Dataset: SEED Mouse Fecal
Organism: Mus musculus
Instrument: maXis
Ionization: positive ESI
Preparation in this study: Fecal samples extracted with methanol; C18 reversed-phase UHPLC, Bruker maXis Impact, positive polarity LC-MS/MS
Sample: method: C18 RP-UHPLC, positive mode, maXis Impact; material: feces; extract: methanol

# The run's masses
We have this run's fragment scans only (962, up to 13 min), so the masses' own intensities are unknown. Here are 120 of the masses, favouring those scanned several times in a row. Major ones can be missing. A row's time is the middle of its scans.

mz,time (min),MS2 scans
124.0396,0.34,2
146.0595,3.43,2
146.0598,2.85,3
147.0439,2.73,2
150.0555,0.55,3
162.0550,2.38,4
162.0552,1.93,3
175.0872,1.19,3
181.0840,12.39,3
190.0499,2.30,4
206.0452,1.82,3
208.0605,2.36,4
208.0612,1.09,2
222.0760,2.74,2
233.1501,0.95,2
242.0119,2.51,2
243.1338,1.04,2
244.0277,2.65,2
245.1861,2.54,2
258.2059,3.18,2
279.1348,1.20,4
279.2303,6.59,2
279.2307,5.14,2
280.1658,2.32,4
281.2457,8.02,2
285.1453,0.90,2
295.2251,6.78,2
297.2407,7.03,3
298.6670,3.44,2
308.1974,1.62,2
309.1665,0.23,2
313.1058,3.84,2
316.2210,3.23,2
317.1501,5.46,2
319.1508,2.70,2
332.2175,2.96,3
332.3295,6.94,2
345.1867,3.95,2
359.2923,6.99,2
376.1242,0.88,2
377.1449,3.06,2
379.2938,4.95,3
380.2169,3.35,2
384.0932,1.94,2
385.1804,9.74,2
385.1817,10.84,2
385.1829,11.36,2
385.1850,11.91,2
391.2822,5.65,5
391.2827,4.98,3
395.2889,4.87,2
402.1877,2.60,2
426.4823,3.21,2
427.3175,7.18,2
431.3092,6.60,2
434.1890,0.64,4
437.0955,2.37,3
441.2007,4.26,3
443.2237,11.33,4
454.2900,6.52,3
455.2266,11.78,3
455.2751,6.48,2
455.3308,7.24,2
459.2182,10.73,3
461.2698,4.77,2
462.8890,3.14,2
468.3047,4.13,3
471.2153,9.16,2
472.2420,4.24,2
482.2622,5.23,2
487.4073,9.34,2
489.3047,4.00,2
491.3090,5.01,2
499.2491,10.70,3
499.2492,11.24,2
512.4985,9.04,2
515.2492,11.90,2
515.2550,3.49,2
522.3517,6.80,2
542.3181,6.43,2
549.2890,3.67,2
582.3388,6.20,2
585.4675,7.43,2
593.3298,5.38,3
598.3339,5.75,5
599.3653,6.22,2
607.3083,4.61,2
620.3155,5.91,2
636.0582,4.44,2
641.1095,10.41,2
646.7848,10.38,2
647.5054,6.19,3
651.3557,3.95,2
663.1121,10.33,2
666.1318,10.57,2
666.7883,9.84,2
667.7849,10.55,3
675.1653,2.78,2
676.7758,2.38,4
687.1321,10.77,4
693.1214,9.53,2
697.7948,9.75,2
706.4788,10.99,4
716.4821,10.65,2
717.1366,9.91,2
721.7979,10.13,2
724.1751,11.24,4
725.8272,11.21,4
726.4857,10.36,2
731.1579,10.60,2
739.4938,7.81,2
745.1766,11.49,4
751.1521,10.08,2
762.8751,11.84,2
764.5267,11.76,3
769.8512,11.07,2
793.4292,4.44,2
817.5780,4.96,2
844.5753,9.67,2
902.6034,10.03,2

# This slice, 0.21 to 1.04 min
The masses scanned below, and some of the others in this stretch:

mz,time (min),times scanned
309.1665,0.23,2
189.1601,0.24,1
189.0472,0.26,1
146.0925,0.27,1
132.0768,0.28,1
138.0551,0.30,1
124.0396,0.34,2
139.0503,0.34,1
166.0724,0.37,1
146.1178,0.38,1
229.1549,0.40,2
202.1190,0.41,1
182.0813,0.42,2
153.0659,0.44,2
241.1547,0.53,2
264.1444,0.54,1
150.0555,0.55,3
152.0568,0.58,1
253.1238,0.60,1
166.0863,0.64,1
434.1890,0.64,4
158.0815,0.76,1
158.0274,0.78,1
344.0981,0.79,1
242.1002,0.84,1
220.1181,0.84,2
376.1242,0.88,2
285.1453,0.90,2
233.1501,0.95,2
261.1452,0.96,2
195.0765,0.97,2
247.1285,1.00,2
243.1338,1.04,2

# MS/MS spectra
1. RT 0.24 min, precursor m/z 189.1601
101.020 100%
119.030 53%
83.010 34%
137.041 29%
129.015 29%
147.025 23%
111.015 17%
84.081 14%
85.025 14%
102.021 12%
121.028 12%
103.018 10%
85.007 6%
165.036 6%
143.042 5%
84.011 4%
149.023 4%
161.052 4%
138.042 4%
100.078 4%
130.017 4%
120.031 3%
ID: The ion is C9H21N2O2+. This scan alone may not settle the call. Some main peaks are unassigned, so the spectrum may be mixed.

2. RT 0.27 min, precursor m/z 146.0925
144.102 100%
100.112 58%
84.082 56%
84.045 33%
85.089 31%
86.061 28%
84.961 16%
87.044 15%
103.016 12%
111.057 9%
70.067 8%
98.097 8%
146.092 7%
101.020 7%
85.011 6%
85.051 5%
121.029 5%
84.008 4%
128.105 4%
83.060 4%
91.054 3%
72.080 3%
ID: The ion is C5H12N3O2+. Some main peaks are unassigned, so the spectrum may be mixed.

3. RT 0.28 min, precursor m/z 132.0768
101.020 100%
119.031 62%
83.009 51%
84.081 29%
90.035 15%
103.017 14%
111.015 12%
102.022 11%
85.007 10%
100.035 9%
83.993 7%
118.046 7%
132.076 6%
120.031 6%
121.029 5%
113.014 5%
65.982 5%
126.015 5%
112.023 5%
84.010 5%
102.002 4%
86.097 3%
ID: Reads as magnesium adduct ion (MgC6H13Na+). Estimated probability 0.71.

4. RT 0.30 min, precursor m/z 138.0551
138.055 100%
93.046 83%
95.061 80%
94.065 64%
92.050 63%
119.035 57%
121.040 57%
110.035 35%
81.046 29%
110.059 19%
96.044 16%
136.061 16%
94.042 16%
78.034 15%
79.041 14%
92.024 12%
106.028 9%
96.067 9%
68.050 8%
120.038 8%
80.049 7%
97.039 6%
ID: The ion is C7H8NO2+. Estimated probability 0.99. Likely class: Pyridines and derivatives.
Peak assignments: m/z 68.050 C4H6N+ (loss of C3H2O2); m/z 78.034 C5H4N+ (loss of C2H4O2); m/z 80.049 C5H6N+ (loss of C2H2O2); m/z 92.050 C6H6N+ (loss of CH2O2); m/z 94.065 C6H8N+ (loss of CO2); m/z 96.044 C5H6NO+ (loss of C2H2O); m/z 106.028 C6H4NO+ (loss of CH4O); m/z 110.059 C6H8NO+ (loss of CO); m/z 138.055 C7H8NO2+ precursor

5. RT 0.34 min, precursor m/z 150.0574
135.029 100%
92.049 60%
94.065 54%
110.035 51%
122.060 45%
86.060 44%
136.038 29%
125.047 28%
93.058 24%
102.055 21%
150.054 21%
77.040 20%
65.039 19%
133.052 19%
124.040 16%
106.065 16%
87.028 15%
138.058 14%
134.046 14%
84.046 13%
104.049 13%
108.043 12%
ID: Best ion formula, uncertain: C5H12NO2S+. Some main peaks are unassigned, so the spectrum may be mixed.

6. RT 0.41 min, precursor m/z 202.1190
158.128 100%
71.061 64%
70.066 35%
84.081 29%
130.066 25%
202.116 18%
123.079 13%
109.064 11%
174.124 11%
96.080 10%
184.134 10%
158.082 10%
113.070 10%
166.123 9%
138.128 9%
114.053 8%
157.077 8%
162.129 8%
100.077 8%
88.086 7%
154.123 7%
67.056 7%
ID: Best ion formula, uncertain: C8H16N3O3+. Estimated probability 0.55. Likely class: Carboxylic acids and derivatives.
Peak assignments: m/z 70.066 C4H8N+ (loss of C4H8N2O3); m/z 71.061 C3H7N2+ (loss of C5H9NO3); m/z 84.081 C5H10N+ (loss of C3H6N2O3); m/z 88.086 C3H10N3+ (loss of C5H6O3); m/z 96.080 C6H10N+ (loss of C2H6N2O3); m/z 109.064 C7H9O+ (loss of CH7N3O2); m/z 113.070 C5H9N2O+ (loss of C3H7NO2); m/z 114.053 C5H8NO2+ (loss of C3H8N2O); m/z 158.082 C7H12NO3+ (loss of CH4N2); m/z 158.128 C7H16N3O+ (loss of CO2); m/z 174.124 C7H16N3O2+ (loss of CO); m/z 202.116 C8H16N3O3+ precursor
Ranked candidates for C8H15N3O3 [M+H]+: 2-Oxo-5-(3,3-dimethylguanidine-1-yl)pentanoic acid, CN(C)C(N)=NCCCC(=O)C(=O)O, p=47%; not listed, p=53%

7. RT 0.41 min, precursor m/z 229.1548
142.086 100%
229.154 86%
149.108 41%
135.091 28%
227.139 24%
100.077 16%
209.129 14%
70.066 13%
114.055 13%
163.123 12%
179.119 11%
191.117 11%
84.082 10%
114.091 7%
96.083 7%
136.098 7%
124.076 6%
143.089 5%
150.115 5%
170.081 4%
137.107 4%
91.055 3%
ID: Likely formula C11H20N2O3 ([M+H]+, ion C11H21N2O3+). This scan alone may not settle the call. Estimated probability 0.73.
Peak assignments: m/z 70.066 C4H8N+ (loss of C7H13NO3); m/z 84.082 C5H10N+ (loss of C6H11NO3); m/z 100.077 C5H10NO+ (loss of C6H11NO2); m/z 114.055 C5H8NO2+ (loss of C6H13NO); m/z 114.091 C6H12NO+ (loss of C5H9NO2); m/z 124.076 C7H10NO+ (loss of C4H11NO2); m/z 135.091 C8H11N2+; m/z 142.086 C7H12NO2+ (loss of C4H9NO); m/z 149.108 C9H13N2+; m/z 163.123 C10H15N2+; m/z 229.154 C11H21N2O3+ precursor

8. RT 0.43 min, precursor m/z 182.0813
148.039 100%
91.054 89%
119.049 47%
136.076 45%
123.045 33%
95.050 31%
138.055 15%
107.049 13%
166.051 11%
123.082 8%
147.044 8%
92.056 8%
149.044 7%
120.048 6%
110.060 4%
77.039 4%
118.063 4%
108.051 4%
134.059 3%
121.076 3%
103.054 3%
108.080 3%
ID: [M+H]+ of C9H11NO3, probably Tyrosine, NC(Cc1ccc(O)cc1)C(=O)O. Estimated probability 0.72.
Peak assignments: m/z 77.039 C6H5+ phenyl; m/z 91.054 C7H7+ benzyl/tropylium; m/z 95.050 C6H7O+ (piece *c1ccc(O)cc1); m/z 107.049 C7H7O+ hydroxybenzyl; m/z 110.060 C6H8NO+ (loss of C3H4O2); m/z 119.049 C8H7O+ (loss of CH5NO2); m/z 123.082 C8H11O+ (loss of CHNO2); m/z 136.076 C8H10NO+ tyrosine immonium; m/z 138.055 C7H8NO2+ (loss of C2H4O); m/z 147.044 C9H7O2+ (loss of H2O + NH3); m/z 148.039 C8H6NO2+; m/z 166.051 C8H8NO3+ (loss of CH4)
Ranked candidates for C9H11NO3 [M+H]+: Tyrosine, NC(Cc1ccc(O)cc1)C(=O)O, p=72%; not listed, p=28%

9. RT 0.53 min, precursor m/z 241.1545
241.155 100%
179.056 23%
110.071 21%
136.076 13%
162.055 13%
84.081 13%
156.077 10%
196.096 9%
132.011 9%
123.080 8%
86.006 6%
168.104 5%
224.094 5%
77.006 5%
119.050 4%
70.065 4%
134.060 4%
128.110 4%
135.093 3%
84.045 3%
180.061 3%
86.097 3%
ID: The ion is C12H21N2O3+. This scan alone may not settle the call. Estimated probability 0.93.
Peak assignments: m/z 70.065 C4H8N+ (loss of C8H13NO3); m/z 84.045 C4H6NO+ (loss of C8H15NO2); m/z 84.081 C5H10N+ (loss of C7H11NO3); m/z 86.097 C5H12N+ (loss of C7H9NO3); m/z 123.080 C8H11O+ (loss of C4H10N2O2); m/z 135.093 C8H11N2+ (loss of C4H10O3); m/z 136.076 C8H10NO+ (loss of C4H11NO2); m/z 196.096 C10H14NO3+ (loss of C2H7N); m/z 241.155 C12H21N2O3+ precursor

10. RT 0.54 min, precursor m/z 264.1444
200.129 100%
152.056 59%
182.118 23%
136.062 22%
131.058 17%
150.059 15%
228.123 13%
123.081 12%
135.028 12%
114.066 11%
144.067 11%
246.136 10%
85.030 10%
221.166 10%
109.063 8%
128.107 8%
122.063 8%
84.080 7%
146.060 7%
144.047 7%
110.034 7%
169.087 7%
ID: Likely formula C11H21NO6 ([M+H]+, ion C11H22NO6+). This scan alone may not settle the call. Estimated probability 0.89.
Peak assignments: m/z 84.080 C5H10N+ (loss of C6H12O6); m/z 109.063 C7H9O+; m/z 123.081 C8H11O+; m/z 128.107 C7H14NO+ (loss of C4H8O5); m/z 135.028 C4H7O5+ (loss of C7H15NO); m/z 146.060 C9H8NO+; m/z 152.056 C4H10NO5+ (loss of C7H12O); m/z 182.118 C10H16NO2+; m/z 200.129 C10H18NO3+ (loss of CH2O2 + H2O); m/z 228.123 C11H18NO4+ (loss of 2 H2O)
Ranked candidates for C11H21NO6 [M+H]+: CC(C)CC(NCC(=O)C(O)C(O)CO)C(=O)O, p=15%; CC(C)CC(NCC1(O)OCC(O)C1O)C(=O)O (in silico), p=13%; not listed, p=72%

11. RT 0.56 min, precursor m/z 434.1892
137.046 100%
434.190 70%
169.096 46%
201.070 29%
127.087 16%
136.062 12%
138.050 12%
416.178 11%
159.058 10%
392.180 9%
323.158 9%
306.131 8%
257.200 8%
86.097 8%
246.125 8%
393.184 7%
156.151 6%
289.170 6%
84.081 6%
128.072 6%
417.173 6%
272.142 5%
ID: Likely formula C17H31N5O4S2 ([M+H]+, ion C17H32N5O4S2+). This scan alone may not settle the call. Estimated probability 0.75.
Peak assignments: m/z 84.081 C5H10N+; m/z 86.097 C5H12N+; m/z 127.087 C6H11N2O+; m/z 136.062 C5H6N5+; m/z 159.058 C6H11N2OS+; m/z 169.096 C8H13N2O2+; m/z 246.125 C10H20N3O2S+ (loss of C7H12N2O2S); m/z 272.142 C12H22N3O2S+ (loss of C5H10N2O2S); m/z 289.170 C12H25N4O2S+ (loss of C5H7NO2S); m/z 306.131 C12H24N3O2S2+ (loss of C5H8N2O2); m/z 323.158 C12H27N4O2S2+ (loss of C5H5NO2); m/z 392.180 C15H30N5O3S2+ (loss of C2H2O); m/z 416.178 C17H30N5O3S2+ (loss of H2O); m/z 434.190 C17H32N5O4S2+ precursor

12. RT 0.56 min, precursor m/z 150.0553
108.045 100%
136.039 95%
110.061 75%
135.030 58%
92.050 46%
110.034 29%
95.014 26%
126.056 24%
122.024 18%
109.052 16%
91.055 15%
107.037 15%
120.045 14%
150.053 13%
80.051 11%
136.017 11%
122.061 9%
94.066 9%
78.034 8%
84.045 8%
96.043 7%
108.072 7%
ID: The ion is C8H8NO2+. Estimated probability 1.00.
Peak assignments: m/z 78.034 C5H4N+ (loss of C3H4O2); m/z 84.045 C4H6NO+ (loss of C4H2O); m/z 91.055 C7H7+ (loss of CHNO2); m/z 92.050 C6H6N+ (loss of C2H2O2); m/z 94.066 C6H8N+ (loss of C2O2); m/z 95.014 C5H3O2+ (loss of C3H5N); m/z 96.043 C5H6NO+ (loss of C3H2O); m/z 108.045 C6H6NO+ (loss of C2H2O); m/z 120.045 C7H6NO+ (loss of CH2O); m/z 122.024 C6H4NO2+ (loss of C2H4); m/z 136.039 C7H6NO2+ (loss of CH2); m/z 150.053 C8H8NO2+ precursor

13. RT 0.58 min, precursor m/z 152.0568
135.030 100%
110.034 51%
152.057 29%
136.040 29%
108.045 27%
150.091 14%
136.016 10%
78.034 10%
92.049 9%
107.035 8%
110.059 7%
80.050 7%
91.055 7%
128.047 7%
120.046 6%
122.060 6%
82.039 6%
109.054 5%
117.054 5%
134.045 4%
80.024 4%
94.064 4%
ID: The ion is C5H6N5O+. This scan alone may not settle the call. Estimated probability 0.96.
Peak assignments: m/z 80.024 C3H2N3+ (loss of C2H4N2O); m/z 82.039 C3H4N3+ (loss of C2H2N2O); m/z 107.035 C4H3N4+ (loss of CH3NO); m/z 110.034 C4H4N3O+ (loss of CH2N2); m/z 134.045 C5H4N5+ (loss of H2O); m/z 135.030 C5H3N4O+ (loss of NH3); m/z 152.057 C5H6N5O+ precursor

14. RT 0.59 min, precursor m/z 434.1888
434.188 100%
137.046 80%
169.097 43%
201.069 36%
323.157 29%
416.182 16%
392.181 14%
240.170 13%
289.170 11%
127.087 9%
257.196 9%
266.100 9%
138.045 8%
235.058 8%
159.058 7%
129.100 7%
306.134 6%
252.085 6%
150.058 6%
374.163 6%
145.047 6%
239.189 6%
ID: Likely formula C17H31N5O4S2 ([M+H]+, ion C17H32N5O4S2+). This scan alone may not settle the call. Estimated probability 0.79.
Peak assignments: m/z 127.087 C6H11N2O+; m/z 150.058 C5H12NO2S+; m/z 159.058 C6H11N2OS+; m/z 169.097 C8H13N2O2+; m/z 240.170 C12H22N3O2+ (loss of C5H10N2O2S2); m/z 257.196 C12H25N4O2+ (loss of C5H7NO2S2); m/z 289.170 C12H25N4O2S+ (loss of C5H7NO2S); m/z 323.157 C12H27N4O2S2+ (loss of C5H5NO2); m/z 374.163 C15H28N5O2S2+ (loss of C2H4O2); m/z 434.188 C17H32N5O4S2+ precursor

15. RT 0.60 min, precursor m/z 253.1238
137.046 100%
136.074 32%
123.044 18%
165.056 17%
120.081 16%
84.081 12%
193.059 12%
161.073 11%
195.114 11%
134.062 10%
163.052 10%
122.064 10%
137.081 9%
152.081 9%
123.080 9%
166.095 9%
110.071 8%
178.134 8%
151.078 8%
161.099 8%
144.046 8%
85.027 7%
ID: By mass alone: 84.081 C5H10N+.

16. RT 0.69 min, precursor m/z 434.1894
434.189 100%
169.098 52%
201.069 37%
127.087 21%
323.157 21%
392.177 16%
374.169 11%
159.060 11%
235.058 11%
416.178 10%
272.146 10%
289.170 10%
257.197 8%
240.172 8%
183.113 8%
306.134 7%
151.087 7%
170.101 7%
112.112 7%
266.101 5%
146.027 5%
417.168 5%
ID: Likely formula C17H31N5O4S2 ([M+H]+, ion C17H32N5O4S2+). Estimated probability 0.84.
Peak assignments: m/z 112.112 C7H14N+; m/z 127.087 C6H11N2O+; m/z 146.027 C5H8NO2S+; m/z 151.087 C8H11N2O+; m/z 169.098 C8H13N2O2+; m/z 183.113 C9H15N2O2+; m/z 257.197 C12H25N4O2+ (loss of C5H7NO2S2); m/z 266.101 C14H20NS2+ (loss of C3H12N4O4); m/z 289.170 C12H25N4O2S+ (loss of C5H7NO2S); m/z 323.157 C12H27N4O2S2+ (loss of C5H5NO2); m/z 374.169 C15H28N5O2S2+ (loss of C2H4O2); m/z 392.177 C15H30N5O3S2+ (loss of C2H2O); m/z 416.178 C17H30N5O3S2+ (loss of H2O); m/z 434.189 C17H32N5O4S2+ precursor

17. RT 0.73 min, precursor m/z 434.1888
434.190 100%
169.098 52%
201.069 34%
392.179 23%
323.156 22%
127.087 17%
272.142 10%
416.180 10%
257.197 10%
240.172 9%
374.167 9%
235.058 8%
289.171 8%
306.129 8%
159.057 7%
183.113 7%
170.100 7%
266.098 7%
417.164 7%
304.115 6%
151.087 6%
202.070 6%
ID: Likely formula C17H31N5O4S2 ([M+H]+, ion C17H32N5O4S2+). Estimated probability 0.84. Likely class: Carboxylic acids and derivatives.
Peak assignments: m/z 127.087 C6H11N2O+; m/z 151.087 C8H11N2O+; m/z 159.057 C6H11N2OS+; m/z 169.098 C8H13N2O2+; m/z 183.113 C9H15N2O2+; m/z 257.197 C12H25N4O2+ (loss of C5H7NO2S2); m/z 266.098 C9H20N3O2S2+ (loss of C8H12N2O2); m/z 272.142 C12H22N3O2S+ (loss of C5H10N2O2S); m/z 289.171 C12H25N4O2S+ (loss of C5H7NO2S); m/z 304.115 C12H22N3O2S2+ (loss of C5H10N2O2); m/z 323.156 C12H27N4O2S2+ (loss of C5H5NO2); m/z 374.167 C15H28N5O2S2+ (loss of C2H4O2); m/z 392.179 C15H30N5O3S2+ (loss of C2H2O); m/z 416.180 C17H30N5O3S2+ (loss of H2O); m/z 417.164 C17H29N4O4S2+ (loss of NH3); m/z 434.190 C17H32N5O4S2+ precursor

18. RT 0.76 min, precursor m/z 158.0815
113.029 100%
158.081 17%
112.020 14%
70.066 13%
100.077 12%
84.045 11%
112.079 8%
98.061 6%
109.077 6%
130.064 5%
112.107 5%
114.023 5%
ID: By mass alone: 109.077 C6H9N2+, 100.077 C5H10NO+, 98.061 C5H8NO+, 84.045 C4H6NO+, 70.066 C4H8N+.

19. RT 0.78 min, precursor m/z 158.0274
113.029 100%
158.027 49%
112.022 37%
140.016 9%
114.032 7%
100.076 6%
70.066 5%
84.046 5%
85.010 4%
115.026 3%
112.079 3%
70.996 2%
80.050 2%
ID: [M+H]+ of C6H7NO2S, probably Cc1ncsc1CC(=O)O. Estimated probability 0.74.
Peak assignments: m/z 70.066 C4H8N+ (loss of C2O2S); m/z 84.046 C4H6NO+ (loss of C2H2OS); m/z 112.022 C5H6NS+ (loss of CH2O2); m/z 140.016 C6H6NOS+ (loss of H2O); m/z 158.027 C6H8NO2S+ precursor
Ranked candidates for C6H7NO2S [M+H]+: Cc1ncsc1CC(=O)O, p=74%; not listed, p=26%

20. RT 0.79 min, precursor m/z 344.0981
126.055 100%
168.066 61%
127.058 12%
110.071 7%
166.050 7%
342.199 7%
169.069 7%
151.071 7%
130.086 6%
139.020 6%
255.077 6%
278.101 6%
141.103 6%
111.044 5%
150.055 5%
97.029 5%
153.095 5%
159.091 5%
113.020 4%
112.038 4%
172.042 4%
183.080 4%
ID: Best ion formula, uncertain: C14H18NO9+. This scan alone may not settle the call. Estimated probability 0.68.
Peak assignments: m/z 97.029 C5H5O2+; m/z 111.044 C6H7O2+; m/z 112.038 C5H6NO2+; m/z 126.055 C6H8NO2+; m/z 130.086 C6H12NO2+; m/z 150.055 C8H8NO2+ (loss of C6H10O7); m/z 166.050 C8H8NO3+ (loss of C6H10O6); m/z 168.066 C8H10NO3+ (loss of C6H8O6); m/z 183.080 C13H11O+

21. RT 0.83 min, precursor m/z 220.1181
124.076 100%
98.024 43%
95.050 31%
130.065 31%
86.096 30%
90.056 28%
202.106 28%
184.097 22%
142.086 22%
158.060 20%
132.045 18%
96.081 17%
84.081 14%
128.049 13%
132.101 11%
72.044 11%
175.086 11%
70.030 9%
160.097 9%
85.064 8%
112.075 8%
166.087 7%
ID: [M+H]+ of C9H17NO5, probably pantothenic acid, CC(C)(CO)C(O)C(=O)NCCC(=O)O. Estimated probability 0.78.
Peak assignments: m/z 72.044 C3H6NO+ (loss of C6H12O4); m/z 84.081 C5H10N+ (loss of C4H8O5); m/z 85.064 C5H9O+ (loss of C4H9NO4); m/z 86.096 C5H12N+ (loss of C4H6O5); m/z 90.056 C3H8NO2+ (loss of C6H10O3); m/z 95.050 C6H7O+; m/z 96.081 C6H10N+ (loss of C3H8O5); m/z 98.024 C4H4NO2+; m/z 112.075 C6H10NO+ (loss of C3H8O4); m/z 124.076 C7H10NO+; m/z 130.065 C9H8N+; m/z 132.045 C8H6NO+; m/z 132.101 C6H14NO2+ (loss of C3H4O3); m/z 142.086 C7H12NO2+ (loss of C2H6O3); m/z 160.097 C7H14NO3+ (piece *CNC(=O)C(O)C(C)(C)CO); m/z 166.087 C9H12NO2+ (loss of 3 H2O); m/z 184.097 C9H14NO3+ (loss of 2 H2O); m/z 202.106 C9H16NO4+ (loss of H2O)
Ranked candidates for C9H17NO5 [M+H]+: pantothenic acid, CC(C)(CO)C(O)C(=O)NCCC(=O)O, p=78%; 3-[(3,5-dihydroxy-3-methylpentanoyl)amino]propanoic acid, CC(O)(CCO)CC(=O)NCCC(=O)O, p=3%; not listed, p=19%

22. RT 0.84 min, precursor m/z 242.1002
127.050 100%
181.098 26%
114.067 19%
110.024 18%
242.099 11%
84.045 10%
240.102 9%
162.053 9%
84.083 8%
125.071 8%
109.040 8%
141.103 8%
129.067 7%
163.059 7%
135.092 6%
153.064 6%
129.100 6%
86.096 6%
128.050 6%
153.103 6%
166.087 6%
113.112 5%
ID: Elutes with scan 21, and together they fit one molecule, C9H17NO5, as [M+H]+ there and [M+Na]+ here. [M+Na]+ of C9H17NO5, probably pantothenic acid, CC(C)(CO)C(O)C(=O)NCCC(=O)O. This ion alone may not settle the call. Estimated probability 0.74.
Peak assignments: m/z 84.045 C4H6NO+ (loss of C5H11NaO4); m/z 86.096 C5H12N+ (loss of C4H5NaO5); m/z 110.024 C5H4NO2+; m/z 128.050 C9H6N+; m/z 163.059 C6H11O5+ (loss of C3H6NNa); m/z 166.087 C9H12NO2+; m/z 242.099 C9H17NNaO5+ precursor

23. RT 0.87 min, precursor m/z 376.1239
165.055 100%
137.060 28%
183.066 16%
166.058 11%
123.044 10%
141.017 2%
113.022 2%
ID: Likely formula C15H18O10 ([M+NH4]+, ion C15H22NO10+). Estimated probability 0.98. Likely class: Organooxygen compounds.
Peak assignments: m/z 137.060 C8H9O2+; m/z 165.055 C9H9O3+; m/z 183.066 C9H11O4+ (loss of C6H11NO6)
Ranked candidates for C15H18O10 [M+NH4]+: O=C(O)CCc1cc(O)cc(OC2OC(C(=O)O)C(O)C(O)C2O)c1, p=8%; O=C(CCc1cc(O)cc(O)c1)OC1OC(C(=O)O)C(O)C(O)C1O (in silico), p=3%; not listed, p=89%

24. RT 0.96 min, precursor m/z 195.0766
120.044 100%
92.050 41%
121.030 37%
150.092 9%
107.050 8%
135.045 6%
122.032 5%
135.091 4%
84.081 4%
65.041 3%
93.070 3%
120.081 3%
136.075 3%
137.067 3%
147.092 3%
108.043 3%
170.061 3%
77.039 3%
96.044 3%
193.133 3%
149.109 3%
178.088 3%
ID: [M+H]+ of C9H10N2O3, probably 4-Aminohippuric acid, Nc1ccc(C(=O)NCC(=O)O)cc1. Estimated probability 0.80. Likely class: Benzene and substituted derivatives.
Peak assignments: m/z 92.050 C6H6N+ (piece *c1ccc(N)cc1); m/z 107.050 C7H7O+ (loss of C2H4N2O2); m/z 120.044 C7H6NO+ (piece *C(=O)c1ccc(N)cc1); m/z 135.045 C8H7O2+ (loss of CH4N2O)
Ranked candidates for C9H10N2O3 [M+H]+: 4-Aminohippuric acid, Nc1ccc(C(=O)NCC(=O)O)cc1, p=80%; not listed, p=20%

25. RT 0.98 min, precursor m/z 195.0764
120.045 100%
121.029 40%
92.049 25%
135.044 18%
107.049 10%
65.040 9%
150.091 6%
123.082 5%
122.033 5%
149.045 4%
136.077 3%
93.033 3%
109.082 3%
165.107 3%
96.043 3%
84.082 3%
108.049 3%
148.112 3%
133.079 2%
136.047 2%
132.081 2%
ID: [M+H]+ of C9H10N2O3, probably 4-Aminohippuric acid, Nc1ccc(C(=O)NCC(=O)O)cc1. Estimated probability 0.80. Likely class: Benzene and substituted derivatives.
Peak assignments: m/z 92.049 C6H6N+ (piece *c1ccc(N)cc1); m/z 107.049 C7H7O+ (loss of C2H4N2O2); m/z 120.045 C7H6NO+ (piece *C(=O)c1ccc(N)cc1); m/z 121.029 C7H5O2+ (loss of C2H6N2O); m/z 135.044 C8H7O2+ (loss of CH4N2O)
Ranked candidates for C9H10N2O3 [M+H]+: 4-Aminohippuric acid, Nc1ccc(C(=O)NCC(=O)O)cc1, p=80%; not listed, p=20%

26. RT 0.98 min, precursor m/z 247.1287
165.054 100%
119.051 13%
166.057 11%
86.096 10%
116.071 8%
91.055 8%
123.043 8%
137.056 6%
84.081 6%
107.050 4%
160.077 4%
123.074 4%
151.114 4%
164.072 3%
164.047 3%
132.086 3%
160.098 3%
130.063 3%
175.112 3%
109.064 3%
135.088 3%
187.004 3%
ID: Best ion formula, uncertain: C10H19N2O5+. This scan alone may not settle the call. Estimated probability 0.66.
Peak assignments: m/z 84.081 C5H10N+ (loss of C5H9NO5); m/z 86.096 C5H12N+ (loss of C5H7NO5); m/z 91.055 C7H7+; m/z 107.050 C7H7O+; m/z 116.071 C5H10NO2+ (loss of C5H9NO3); m/z 137.056 C3H9N2O4+ (loss of C7H10O); m/z 165.054 C9H9O3+
Ranked candidates for C10H18N2O5 [M+H]+: aspartylleucine, CC(C)CC(NC(=O)C(N)CC(=O)O)C(=O)O, p=14%; Asp-Ile, CCC(C)C(NC(=O)C(N)CC(=O)O)C(=O)O, p=5%; 2-[(2-amino-3-carboxypropanoyl)amino]hexanoic acid, CCCCC(NC(=O)C(N)CC(=O)O)C(=O)O, p=3%; Leu-Asp, CC(C)CC(N)C(=O)NC(CC(=O)O)C(=O)O, p=3%; not listed, p=75%

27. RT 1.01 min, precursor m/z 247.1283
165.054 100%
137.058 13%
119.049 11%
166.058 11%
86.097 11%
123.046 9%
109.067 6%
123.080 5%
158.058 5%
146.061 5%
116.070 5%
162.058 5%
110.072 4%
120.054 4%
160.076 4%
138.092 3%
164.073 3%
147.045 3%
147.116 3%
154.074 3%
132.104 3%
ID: Best ion formula, uncertain: C10H19N2O5+. This scan alone may not settle the call. Estimated probability 0.69.
Peak assignments: m/z 86.097 C5H12N+ (loss of C5H7NO5); m/z 116.070 C5H10NO2+ (loss of C5H9NO3); m/z 119.049 C8H7O+; m/z 123.080 C8H11O+ (loss of C2H8N2O4); m/z 137.058 C8H9O2+; m/z 146.061 C9H8NO+; m/z 165.054 C9H9O3+
Ranked candidates for C10H18N2O5 [M+H]+: aspartylleucine, CC(C)CC(NC(=O)C(N)CC(=O)O)C(=O)O, p=14%; Asp-Ile, CCC(C)C(NC(=O)C(N)CC(=O)O)C(=O)O, p=5%; 2-[(2-amino-3-carboxypropanoyl)amino]hexanoic acid, CCCCC(NC(=O)C(N)CC(=O)O)C(=O)O, p=3%; Leu-Asp, CC(C)CC(N)C(=O)NC(CC(=O)O)C(=O)O, p=3%; not listed, p=75%

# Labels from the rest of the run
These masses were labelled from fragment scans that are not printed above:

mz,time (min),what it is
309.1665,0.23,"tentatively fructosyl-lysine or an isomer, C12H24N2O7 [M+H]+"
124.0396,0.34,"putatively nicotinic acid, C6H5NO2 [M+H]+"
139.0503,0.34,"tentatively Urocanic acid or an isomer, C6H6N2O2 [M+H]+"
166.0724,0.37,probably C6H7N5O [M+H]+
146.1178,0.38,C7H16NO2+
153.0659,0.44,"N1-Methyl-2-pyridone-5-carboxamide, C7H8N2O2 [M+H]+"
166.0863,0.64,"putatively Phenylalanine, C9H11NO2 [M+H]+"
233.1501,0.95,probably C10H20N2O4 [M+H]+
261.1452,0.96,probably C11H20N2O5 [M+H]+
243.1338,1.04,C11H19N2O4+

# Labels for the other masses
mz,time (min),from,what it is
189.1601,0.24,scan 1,probably C9H21N2O2+ (the spectrum may be mixed)
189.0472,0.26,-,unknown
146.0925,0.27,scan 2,probably C5H12N3O2+ (the spectrum may be mixed)
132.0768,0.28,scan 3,probably a magnesium adduct ion
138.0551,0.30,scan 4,C7H8NO2+
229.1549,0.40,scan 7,probably C11H20N2O3 [M+H]+
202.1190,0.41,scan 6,tentatively C8H16N3O3+
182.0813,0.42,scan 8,"likely Tyrosine, C9H11NO3 [M+H]+"
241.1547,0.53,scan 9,probably C12H21N2O3+
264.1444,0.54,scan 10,probably C11H21NO6 [M+H]+
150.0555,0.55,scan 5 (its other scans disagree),tentatively C5H12NO2S+ (the spectrum may be mixed)
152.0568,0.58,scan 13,probably C5H6N5O+
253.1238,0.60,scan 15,unknown
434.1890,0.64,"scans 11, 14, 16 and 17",probably C17H31N5O4S2 [M+H]+
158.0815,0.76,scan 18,unknown
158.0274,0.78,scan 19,"likely Cc1ncsc1CC(=O)O, C6H7NO2S [M+H]+"
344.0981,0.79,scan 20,tentatively C14H18NO9+
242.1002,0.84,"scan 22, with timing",probably [M+Na]+ of the molecule that gives 220.1181 (likely pantothenic acid)
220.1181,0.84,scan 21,"likely pantothenic acid, C9H17NO5 [M+H]+"
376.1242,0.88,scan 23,probably C15H18O10 [M+NH4]+
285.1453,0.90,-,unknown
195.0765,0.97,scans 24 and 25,"likely 4-Aminohippuric acid, C9H10N2O3 [M+H]+"
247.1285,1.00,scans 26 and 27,tentatively C10H19N2O5+

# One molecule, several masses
- At 0.84 min, 2 masses probably come from one molecule, likely pantothenic acid (C9H17NO5): 220.1181 [M+H]+ and 242.1002 [M+Na]+.